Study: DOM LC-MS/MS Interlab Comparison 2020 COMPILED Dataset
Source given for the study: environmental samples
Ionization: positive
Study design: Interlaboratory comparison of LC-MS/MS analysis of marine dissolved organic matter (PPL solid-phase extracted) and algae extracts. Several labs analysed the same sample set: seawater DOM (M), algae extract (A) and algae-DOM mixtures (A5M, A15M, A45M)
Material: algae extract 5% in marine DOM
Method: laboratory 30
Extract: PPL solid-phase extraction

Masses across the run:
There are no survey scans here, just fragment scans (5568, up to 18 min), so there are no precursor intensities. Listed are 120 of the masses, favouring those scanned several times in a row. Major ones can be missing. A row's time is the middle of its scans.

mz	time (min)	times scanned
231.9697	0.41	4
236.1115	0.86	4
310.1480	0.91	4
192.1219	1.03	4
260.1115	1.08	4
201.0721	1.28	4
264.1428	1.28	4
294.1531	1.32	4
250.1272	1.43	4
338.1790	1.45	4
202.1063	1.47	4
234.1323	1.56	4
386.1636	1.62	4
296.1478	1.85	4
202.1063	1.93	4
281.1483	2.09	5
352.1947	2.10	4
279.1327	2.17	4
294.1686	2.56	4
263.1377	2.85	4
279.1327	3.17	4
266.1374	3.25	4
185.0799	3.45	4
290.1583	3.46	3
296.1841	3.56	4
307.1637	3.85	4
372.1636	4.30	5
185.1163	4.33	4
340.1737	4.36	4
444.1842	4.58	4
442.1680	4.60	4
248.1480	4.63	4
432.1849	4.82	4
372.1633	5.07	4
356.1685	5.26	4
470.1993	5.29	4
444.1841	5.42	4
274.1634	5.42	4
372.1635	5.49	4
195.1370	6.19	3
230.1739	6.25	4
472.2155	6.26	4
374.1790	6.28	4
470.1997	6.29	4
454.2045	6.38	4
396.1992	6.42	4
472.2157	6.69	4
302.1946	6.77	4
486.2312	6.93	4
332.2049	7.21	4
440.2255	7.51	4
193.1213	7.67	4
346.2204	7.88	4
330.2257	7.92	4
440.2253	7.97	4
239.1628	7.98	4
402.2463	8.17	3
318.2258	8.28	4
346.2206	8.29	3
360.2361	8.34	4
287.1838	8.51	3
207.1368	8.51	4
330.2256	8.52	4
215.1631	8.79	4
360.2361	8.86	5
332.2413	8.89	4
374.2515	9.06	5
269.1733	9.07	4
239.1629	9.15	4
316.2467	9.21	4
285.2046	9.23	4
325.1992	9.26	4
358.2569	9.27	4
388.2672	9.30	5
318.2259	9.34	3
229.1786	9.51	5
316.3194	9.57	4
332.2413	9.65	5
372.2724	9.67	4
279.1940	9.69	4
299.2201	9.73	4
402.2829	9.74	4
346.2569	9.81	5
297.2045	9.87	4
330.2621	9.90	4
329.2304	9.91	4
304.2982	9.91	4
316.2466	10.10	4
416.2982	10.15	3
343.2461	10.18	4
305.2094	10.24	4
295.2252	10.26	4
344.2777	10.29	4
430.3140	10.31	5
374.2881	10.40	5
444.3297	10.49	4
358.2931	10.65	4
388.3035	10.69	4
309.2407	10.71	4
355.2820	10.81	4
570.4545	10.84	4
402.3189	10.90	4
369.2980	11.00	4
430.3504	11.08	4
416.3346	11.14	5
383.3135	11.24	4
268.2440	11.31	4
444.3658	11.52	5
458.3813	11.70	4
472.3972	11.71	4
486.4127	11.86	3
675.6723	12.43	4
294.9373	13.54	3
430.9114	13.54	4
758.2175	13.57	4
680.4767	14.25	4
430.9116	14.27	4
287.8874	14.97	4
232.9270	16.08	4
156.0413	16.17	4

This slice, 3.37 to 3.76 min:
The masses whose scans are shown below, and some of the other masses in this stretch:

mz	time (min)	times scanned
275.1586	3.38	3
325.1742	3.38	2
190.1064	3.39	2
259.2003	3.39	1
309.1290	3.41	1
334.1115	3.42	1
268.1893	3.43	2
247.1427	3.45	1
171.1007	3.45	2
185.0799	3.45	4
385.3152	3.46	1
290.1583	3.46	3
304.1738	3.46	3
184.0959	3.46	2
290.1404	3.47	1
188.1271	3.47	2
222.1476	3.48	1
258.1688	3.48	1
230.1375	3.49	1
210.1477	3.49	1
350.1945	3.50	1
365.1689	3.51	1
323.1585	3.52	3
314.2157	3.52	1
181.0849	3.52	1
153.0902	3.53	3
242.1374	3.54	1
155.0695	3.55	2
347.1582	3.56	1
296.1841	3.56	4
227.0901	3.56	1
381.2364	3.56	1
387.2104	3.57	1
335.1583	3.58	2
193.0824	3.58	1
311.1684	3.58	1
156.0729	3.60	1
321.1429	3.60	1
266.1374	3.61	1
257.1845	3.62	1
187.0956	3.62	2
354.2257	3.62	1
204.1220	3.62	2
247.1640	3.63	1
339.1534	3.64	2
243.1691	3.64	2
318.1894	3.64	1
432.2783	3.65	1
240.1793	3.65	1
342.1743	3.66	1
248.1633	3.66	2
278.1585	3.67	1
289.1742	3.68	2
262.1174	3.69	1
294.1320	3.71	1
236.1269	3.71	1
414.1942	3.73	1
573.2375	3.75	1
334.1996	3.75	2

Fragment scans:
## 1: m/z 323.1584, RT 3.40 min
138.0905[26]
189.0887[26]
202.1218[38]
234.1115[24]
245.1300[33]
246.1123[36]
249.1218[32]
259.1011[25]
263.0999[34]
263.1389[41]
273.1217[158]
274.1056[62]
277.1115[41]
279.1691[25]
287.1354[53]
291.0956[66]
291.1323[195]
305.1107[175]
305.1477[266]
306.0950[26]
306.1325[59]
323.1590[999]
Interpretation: Ion formula probably C16H23N2O5+.
Fragment ions: 138.0905 C8H12NO+ (C8H11NO4 lost); 202.1218 C13H16NO+ (C3H7NO4 lost); 234.1115 C13H16NO3+ (C3H7NO2 lost); 249.1218 C13H17N2O3+ (C3H6O2 lost); 273.1217 C15H17N2O3+; 274.1056 C15H16NO4+; 279.1691 C15H23N2O3+ (CO2 lost); 291.1323 C15H19N2O4+ (CH4O lost); 305.1477 C16H21N2O4+ (H2O lost); 306.1325 C16H20NO5+ (NH3 lost); 323.1590 C16H23N2O5+ (precursor)

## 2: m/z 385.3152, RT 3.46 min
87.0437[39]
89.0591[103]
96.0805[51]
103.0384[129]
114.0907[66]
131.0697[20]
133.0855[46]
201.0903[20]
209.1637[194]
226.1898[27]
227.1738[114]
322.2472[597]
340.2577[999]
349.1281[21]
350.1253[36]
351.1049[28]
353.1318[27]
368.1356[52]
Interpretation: Precursor loses C2H7N to 340.2577. Low-mass fragments fit 114.0907 C6H12NO+, 103.0384 C4H7O3+, 96.0805 C6H10N+, 89.0591 C4H9O2+. Tentative formulas, best first: C20H41N4O3+ 0.50. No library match.

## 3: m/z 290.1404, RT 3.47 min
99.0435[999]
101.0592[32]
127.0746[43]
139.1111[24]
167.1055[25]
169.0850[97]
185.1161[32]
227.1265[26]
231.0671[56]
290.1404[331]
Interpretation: Ion formula probably C13H24NO4S+.
Fragment ions: 99.0435 C5H7O2+ (C8H17NO2S lost); 127.0746 C7H11O2+ (C6H13NO2S lost); 169.0850 C9H13O3+ (C4H11NOS lost); 231.0671 C10H15O4S+ (C3H9N lost); 290.1404 C13H24NO4S+ (precursor)

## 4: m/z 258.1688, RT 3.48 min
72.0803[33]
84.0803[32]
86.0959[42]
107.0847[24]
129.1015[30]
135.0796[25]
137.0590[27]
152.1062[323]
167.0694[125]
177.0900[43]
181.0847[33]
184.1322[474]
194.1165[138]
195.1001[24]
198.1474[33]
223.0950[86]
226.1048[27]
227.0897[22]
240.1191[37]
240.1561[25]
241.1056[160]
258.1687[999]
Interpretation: Ion formula probably C13H24NO4+.
Fragment ions: 72.0803 C4H10N+ (C9H14O4 lost); 84.0803 C5H10N+ (C8H14O4 lost); 86.0959 C5H12N+ (C8H12O4 lost); 107.0847 C8H11+ (C5H13NO4 lost); 135.0796 C9H11O+; 137.0590 C8H9O2+; 152.1062 C9H14NO+ (C4H10O3 lost); 177.0900 C11H13O2+; 181.0847 C10H13O3+; 184.1322 C10H18NO2+ (C3H6O2 lost); 194.1165 C11H16NO2+; 195.1001 C11H15O3+; 198.1474 C11H20NO2+ (C2H4O2 lost); 258.1687 C13H24NO4+ (precursor)

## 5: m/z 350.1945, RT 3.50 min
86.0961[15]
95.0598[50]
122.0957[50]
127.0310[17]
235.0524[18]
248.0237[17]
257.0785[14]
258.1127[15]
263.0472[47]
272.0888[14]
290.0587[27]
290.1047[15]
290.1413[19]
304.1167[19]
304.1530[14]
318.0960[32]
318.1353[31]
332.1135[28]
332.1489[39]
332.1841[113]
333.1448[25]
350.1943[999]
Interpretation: Ion formula probably C19H28NO5+.

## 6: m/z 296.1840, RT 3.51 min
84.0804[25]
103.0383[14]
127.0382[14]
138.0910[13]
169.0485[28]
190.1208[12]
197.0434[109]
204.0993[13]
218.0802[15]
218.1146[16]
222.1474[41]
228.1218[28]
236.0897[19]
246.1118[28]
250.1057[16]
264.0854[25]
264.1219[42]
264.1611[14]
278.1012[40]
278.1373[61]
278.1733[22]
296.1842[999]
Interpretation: The ion is C16H26NO4+. A better scan would help confirm this.

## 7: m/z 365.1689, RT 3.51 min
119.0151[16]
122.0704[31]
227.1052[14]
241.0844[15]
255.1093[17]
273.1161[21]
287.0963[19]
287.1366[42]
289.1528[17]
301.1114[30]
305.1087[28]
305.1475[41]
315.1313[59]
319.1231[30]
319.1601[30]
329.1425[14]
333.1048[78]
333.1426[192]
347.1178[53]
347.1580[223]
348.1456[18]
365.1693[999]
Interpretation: The ion is C18H25N2O6+. A better scan would help confirm this.
Fragment ions: 227.1052 C15H15O2+ (C3H10N2O4 lost); 241.0844 C15H13O3+; 287.1366 C16H19N2O3+ (C2H6O3 lost); 289.1528 C16H21N2O3+ (C2H4O3 lost); 305.1475 C16H21N2O4+ (C2H4O2 lost); 315.1313 C17H19N2O4+; 333.1426 C17H21N2O5+ (CH4O lost); 347.1580 C18H23N2O5+ (H2O lost); 365.1693 C18H25N2O6+ (precursor)

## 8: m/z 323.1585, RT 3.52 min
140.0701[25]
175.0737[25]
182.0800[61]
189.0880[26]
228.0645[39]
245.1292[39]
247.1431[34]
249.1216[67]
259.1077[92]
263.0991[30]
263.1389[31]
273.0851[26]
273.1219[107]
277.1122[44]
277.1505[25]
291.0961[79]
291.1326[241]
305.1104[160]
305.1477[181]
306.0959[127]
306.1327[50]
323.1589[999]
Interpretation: Ion formula probably C16H23N2O5+.
Fragment ions: 140.0701 C7H10NO2+ (C9H13NO3 lost); 175.0737 C11H11O2+ (C5H12N2O3 lost); 182.0800 C9H12NO3+ (C7H11NO2 lost); 228.0645 C13H10NO3+; 247.1431 C14H19N2O2+ (C2H4O3 lost); 249.1216 C13H17N2O3+ (C3H6O2 lost); 273.1219 C15H17N2O3+; 291.1326 C15H19N2O4+ (CH4O lost); 305.1477 C16H21N2O4+ (H2O lost); 306.1327 C16H20NO5+ (NH3 lost); 323.1589 C16H23N2O5+ (precursor)

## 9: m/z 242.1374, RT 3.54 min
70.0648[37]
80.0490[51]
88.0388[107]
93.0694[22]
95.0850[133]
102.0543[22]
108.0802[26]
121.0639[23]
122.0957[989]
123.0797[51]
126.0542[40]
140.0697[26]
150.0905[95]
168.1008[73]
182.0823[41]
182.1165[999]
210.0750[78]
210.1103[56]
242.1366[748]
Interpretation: Tentatively C=C(C)C1CNC(C(=O)OC)C1CC(=O)OC (C12H19NO4, [M+H]+). Likely class: Carboxylic acids and derivatives.
Fragment ions: 80.0490 C5H6N+ (C7H14O4 lost); 88.0388 C3H6NO2+ (C9H14O2 lost); 95.0850 C7H11+ (C5H9NO4 lost); 122.0957 C8H12N+ (C4H8O4 lost); 123.0797 C8H11O+ (C4H9NO3 lost); 126.0542 C6H8NO2+ (C6H12O2 lost); 150.0905 C9H12NO+ (C3H8O3 lost); 168.1008 C9H14NO2+ (C3H6O2 lost); 182.1165 C10H16NO2+ (C2H4O2 lost); 242.1366 C12H20NO4+ (precursor)
Ranked candidates for C12H19NO4 [M+H]+: 0.51 C=C(C)C1CNC(C(=O)OC)C1CC(=O)OC; 0.49 none of these

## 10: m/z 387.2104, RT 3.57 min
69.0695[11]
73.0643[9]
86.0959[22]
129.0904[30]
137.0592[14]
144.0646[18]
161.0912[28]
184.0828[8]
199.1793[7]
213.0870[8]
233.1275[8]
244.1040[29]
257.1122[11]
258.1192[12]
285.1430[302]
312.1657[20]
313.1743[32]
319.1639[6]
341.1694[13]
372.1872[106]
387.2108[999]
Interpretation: Tentative formulas, best first: C18H31N2O7+ 0.62. Assuming C18H31N2O7+: assigned product ions: 341.1694 C16H25N2O6+, 313.1743 C15H25N2O5+, 285.1430 C13H21N2O5+, 161.0912 C6H13N2O3+, 144.0646 C6H10NO3+, 137.0592 C8H9O2+, 129.0904 C7H13O2+, 86.0959 C5H12N+. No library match.

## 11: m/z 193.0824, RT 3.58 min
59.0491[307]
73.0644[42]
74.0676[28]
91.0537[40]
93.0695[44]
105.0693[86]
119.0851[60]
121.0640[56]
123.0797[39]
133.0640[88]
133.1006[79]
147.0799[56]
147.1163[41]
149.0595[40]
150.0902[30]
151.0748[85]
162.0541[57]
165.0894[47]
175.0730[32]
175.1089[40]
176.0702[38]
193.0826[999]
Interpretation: Ion formula probably C9H14NaO3+.
Fragment ions: 59.0491 C3H7O+ (C6H7NaO2 lost); 73.0644 C4H9O+ (C5H5NaO2 lost); 91.0537 C7H7+; 93.0695 C7H9+ (C2H5NaO3 lost); 105.0693 C8H9+; 119.0851 C9H11+; 121.0640 C8H9O+; 123.0797 C8H11O+ (CH3NaO2 lost); 133.0640 C9H9O+; 151.0748 C9H11O2+; 175.0730 C9H12NaO2+ (H2O lost); 193.0826 C9H14NaO3+ (precursor)

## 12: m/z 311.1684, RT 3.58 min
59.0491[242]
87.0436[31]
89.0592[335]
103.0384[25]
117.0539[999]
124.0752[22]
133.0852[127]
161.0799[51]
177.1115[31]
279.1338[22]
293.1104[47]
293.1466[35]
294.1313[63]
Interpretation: [M+H]+ of C13H26O8; a weak lead is COC(=O)COCCOCCOCCOCCOCCO or something close to it. Likely class: Carboxylic acids and derivatives.
Fragment ions: 59.0491 C3H7O+; 89.0592 C4H9O2+; 117.0539 C5H9O3+ (C8H18O5 lost); 133.0852 C6H13O3+ (C7H14O5 lost); 161.0799 C7H13O4+ (C6H14O4 lost)
Ranked candidates for C13H26O8 [M+H]+: 0.44 COC(=O)COCCOCCOCCOCCOCCO; 0.56 none of these

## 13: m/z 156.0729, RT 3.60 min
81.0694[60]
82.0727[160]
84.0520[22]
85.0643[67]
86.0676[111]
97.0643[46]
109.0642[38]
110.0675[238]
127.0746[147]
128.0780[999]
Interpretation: The ion is C8H11O3+. The selected precursor is its M+1 isotope peak.

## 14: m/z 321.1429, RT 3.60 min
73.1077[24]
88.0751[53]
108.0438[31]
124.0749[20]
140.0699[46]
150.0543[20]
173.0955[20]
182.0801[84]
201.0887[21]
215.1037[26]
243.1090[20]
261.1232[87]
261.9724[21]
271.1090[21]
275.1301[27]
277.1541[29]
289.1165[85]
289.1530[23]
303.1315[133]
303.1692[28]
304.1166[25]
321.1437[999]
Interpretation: The ion is C16H21N2O5+. A better scan would help confirm this.
Fragment ions: 88.0751 C4H10NO+; 108.0438 C6H6NO+; 124.0749 C7H10NO+ (C9H11NO4 lost); 140.0699 C7H10NO2+ (C9H11NO3 lost); 150.0543 C8H8NO2+ (C8H13NO3 lost); 173.0955 C12H13O+ (C4H8N2O4 lost); 182.0801 C9H12NO3+ (C7H9NO2 lost); 243.1090 C11H17NO5+•; 277.1541 C15H21N2O3+ (CO2 lost); 289.1165 C15H17N2O4+ (CH4O lost); 303.1315 C16H19N2O4+ (H2O lost); 304.1166 C16H18NO5+ (NH3 lost); 321.1437 C16H21N2O5+ (precursor)

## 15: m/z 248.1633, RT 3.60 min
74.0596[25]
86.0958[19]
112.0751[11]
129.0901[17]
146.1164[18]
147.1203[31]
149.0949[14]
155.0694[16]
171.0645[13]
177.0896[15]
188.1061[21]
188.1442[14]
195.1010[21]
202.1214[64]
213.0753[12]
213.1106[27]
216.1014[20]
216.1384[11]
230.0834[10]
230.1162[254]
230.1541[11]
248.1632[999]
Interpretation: Ion formula probably C15H22NO2+.

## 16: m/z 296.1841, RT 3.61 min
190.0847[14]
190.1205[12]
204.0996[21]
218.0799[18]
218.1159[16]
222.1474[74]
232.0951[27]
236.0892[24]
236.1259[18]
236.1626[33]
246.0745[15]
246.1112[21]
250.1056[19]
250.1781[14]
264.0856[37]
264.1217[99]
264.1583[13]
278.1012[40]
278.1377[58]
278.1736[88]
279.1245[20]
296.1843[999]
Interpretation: The ion is C16H26NO4+. A better scan would help confirm this.

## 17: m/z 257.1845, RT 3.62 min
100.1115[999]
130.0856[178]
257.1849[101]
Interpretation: C13H25N2O3+; most likely C13H24N2O3 as [M+H]+. No structure assigned. Likely class: Carboxylic acids and derivatives.
Fragment ions: 100.1115 C6H14N+ (C7H11NO3 lost); 130.0856 C6H12NO2+ (C7H13NO lost); 257.1849 C13H25N2O3+ (precursor)
Ranked candidates for C13H24N2O3 [M+H]+: 0.12 CCC(C)C(NC)C(=O)N1CCCC1C(=O)OC (in silico); 0.88 none of these

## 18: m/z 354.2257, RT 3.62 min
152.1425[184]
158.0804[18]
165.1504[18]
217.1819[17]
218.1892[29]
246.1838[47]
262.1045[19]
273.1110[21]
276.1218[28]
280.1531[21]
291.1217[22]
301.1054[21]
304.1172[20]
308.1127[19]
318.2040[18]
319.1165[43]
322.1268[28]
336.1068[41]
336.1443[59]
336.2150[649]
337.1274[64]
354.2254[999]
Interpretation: [M+H]+ of C19H31NO5; a weak lead is CC(C)(C)c1ccc(CCCNC(C=O)C(O)C(O)C(O)CO)cc1 or something close to it.
Fragment ions: 152.1425 C10H18N+; 218.1892 C15H24N+ (C4H8O5 lost); 246.1838 C16H24NO+ (C3H8O4 lost); 336.2150 C19H30NO4+ (H2O lost); 354.2254 C19H32NO5+ (precursor)

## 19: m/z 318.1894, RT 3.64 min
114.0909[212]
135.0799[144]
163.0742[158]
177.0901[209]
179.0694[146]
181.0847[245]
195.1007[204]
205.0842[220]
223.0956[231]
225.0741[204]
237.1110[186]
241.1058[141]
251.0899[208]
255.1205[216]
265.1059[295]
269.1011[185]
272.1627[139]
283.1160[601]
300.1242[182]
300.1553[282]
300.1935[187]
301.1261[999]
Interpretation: Ion formula probably C15H28NO6+. The call may need more than this one scan.

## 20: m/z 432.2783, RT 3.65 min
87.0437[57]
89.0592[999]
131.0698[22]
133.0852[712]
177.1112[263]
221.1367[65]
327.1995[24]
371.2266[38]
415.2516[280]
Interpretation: Likely Nonaethylene glycol, OCCOCCOCCOCCOCCOCCOCCOCCOCCO (C18H38O10, [M+NH4]+). Likely class: Organooxygen compounds.
Fragment ions: 87.0437 C4H7O2+; 89.0592 C4H9O2+; 133.0852 C6H13O3+; 177.1112 C8H17O4+; 221.1367 C10H21O5+; 415.2516 C18H39O10+ (NH3 lost)
Ranked candidates for C18H38O10 [M+NH4]+: 0.88 Nonaethylene glycol, OCCOCCOCCOCCOCCOCCOCCOCCOCCO; 0.12 none of these

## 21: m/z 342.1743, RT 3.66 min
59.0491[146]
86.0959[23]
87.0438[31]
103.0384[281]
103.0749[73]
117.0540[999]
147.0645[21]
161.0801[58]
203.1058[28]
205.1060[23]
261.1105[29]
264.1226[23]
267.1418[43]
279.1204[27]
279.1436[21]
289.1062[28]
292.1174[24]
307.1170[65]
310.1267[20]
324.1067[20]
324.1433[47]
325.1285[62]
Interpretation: Tentatively COC(=O)COCCOCCOCCOCCOCC(=O)O (C13H24O9, [M+NH4]+). Likely class: Carboxylic acids and derivatives.
Fragment ions: 59.0491 C3H7O+; 103.0384 C4H7O3+; 103.0749 C5H11O2+; 117.0540 C5H9O3+; 161.0801 C7H13O4+ (C6H15NO5 lost); 267.1418 C11H23O7+ (C2H5NO2 lost)
Ranked candidates for C13H24O9 [M+NH4]+: 0.57 COC(=O)COCCOCCOCCOCCOCC(=O)O; 0.43 none of these

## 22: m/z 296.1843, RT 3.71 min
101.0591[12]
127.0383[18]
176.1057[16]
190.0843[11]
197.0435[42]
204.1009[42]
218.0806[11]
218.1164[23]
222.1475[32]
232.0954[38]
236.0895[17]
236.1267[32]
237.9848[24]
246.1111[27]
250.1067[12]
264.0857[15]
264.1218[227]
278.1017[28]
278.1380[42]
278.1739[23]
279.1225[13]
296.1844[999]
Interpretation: The ion is C16H26NO4+. A better scan would help confirm this.

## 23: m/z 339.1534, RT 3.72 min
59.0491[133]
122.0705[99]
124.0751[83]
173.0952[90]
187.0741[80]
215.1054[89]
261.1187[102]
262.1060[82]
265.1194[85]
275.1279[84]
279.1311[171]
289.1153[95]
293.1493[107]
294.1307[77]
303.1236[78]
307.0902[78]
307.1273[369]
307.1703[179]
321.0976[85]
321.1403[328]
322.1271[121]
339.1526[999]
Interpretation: Ion formula probably C16H23N2O6+.
Fragment ions: 59.0491 C3H7O+; 124.0751 C7H10NO+; 173.0952 C12H13O+ (C4H10N2O5 lost); 187.0741 C12H11O2+ (C4H12N2O4 lost); 215.1054 C14H15O2+ (C2H8N2O4 lost); 262.1060 C14H16NO4+ (C2H7NO2 lost); 307.1273 C15H19N2O5+ (CH4O lost); 322.1271 C16H20NO6+ (NH3 lost); 339.1526 C16H23N2O6+ (precursor)

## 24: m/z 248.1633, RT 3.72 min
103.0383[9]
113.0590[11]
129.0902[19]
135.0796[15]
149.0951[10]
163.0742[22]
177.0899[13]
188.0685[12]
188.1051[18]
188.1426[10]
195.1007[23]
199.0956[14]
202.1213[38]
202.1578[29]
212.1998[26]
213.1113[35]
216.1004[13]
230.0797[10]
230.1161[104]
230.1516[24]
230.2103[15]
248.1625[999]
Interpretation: Ion formula probably C15H22NO2+.

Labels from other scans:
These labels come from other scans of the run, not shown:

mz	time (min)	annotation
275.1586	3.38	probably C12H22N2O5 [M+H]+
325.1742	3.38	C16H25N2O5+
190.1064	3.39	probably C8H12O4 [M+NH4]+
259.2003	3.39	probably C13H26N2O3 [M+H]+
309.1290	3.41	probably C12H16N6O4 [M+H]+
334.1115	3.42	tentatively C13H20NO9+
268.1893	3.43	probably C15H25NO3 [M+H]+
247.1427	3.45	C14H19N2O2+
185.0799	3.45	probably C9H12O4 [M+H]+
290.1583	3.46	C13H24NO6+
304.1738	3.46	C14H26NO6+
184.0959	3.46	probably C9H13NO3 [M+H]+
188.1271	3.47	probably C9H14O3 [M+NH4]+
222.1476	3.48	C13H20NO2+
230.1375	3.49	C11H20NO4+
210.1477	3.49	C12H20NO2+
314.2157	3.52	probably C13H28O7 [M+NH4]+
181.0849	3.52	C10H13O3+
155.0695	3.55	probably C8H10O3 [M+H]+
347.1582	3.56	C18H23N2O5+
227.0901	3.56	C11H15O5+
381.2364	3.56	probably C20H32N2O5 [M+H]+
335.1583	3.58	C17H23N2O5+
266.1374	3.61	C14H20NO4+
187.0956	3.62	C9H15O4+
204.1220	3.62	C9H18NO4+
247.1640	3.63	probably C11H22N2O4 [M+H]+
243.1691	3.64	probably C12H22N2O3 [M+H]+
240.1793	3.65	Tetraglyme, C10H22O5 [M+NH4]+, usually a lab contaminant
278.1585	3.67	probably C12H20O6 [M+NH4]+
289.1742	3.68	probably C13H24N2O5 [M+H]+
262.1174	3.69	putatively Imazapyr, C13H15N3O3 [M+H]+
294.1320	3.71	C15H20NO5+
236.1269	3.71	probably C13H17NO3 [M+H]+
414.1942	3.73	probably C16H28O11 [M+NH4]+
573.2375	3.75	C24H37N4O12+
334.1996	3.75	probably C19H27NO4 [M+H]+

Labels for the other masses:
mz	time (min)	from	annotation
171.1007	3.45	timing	probably [M+H]+ of the molecule that gives 188.1271 (C9H14O3)
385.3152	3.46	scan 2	no label
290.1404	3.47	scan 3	tentatively C13H24NO4S+
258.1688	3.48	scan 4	tentatively C13H24NO4+
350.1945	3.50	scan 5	tentatively C19H28NO5+
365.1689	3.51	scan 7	probably C18H25N2O6+
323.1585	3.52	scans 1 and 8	tentatively C16H23N2O5+
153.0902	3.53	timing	probably [M+H-H2O]+ of the molecule that gives 188.1271 (C9H14O3)
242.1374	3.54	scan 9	tentatively C=C(C)C1CNC(C(=O)OC)C1CC(=O)OC, C12H19NO4 [M+H]+
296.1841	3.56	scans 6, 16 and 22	probably C16H26NO4+
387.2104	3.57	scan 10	no label
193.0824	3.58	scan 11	tentatively C9H14NaO3+
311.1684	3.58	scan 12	tentatively COC(=O)COCCOCCOCCOCCOCCO or an isomer, C13H26O8 [M+H]+, usually a lab contaminant
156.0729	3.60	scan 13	perhaps an isotope peak of C8H11O3+
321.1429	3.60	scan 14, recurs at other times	probably C16H21N2O5+ (perhaps background, or a peak's tail)
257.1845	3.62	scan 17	probably C13H24N2O3 [M+H]+
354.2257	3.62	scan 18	tentatively CC(C)(C)c1ccc(CCCNC(C=O)C(O)C(O)C(O)CO)cc1 or an isomer, C19H31NO5 [M+H]+
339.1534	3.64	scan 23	tentatively C16H23N2O6+
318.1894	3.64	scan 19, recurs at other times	tentatively C15H28NO6+ (perhaps background, or a peak's tail)
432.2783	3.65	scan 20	likely Nonaethylene glycol, C18H38O10 [M+NH4]+, usually a lab contaminant
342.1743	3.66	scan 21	tentatively COC(=O)COCCOCCOCCOCCOCC(=O)O, C13H24O9 [M+NH4]+, usually a lab contaminant
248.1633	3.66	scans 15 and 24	tentatively C15H22NO2+

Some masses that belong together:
- At 3.47 min, 3 masses probably come from one molecule, C9H14O3: 188.1271 [M+NH4]+, 171.1007 [M+H]+ and 153.0902 [M+H-H2O]+.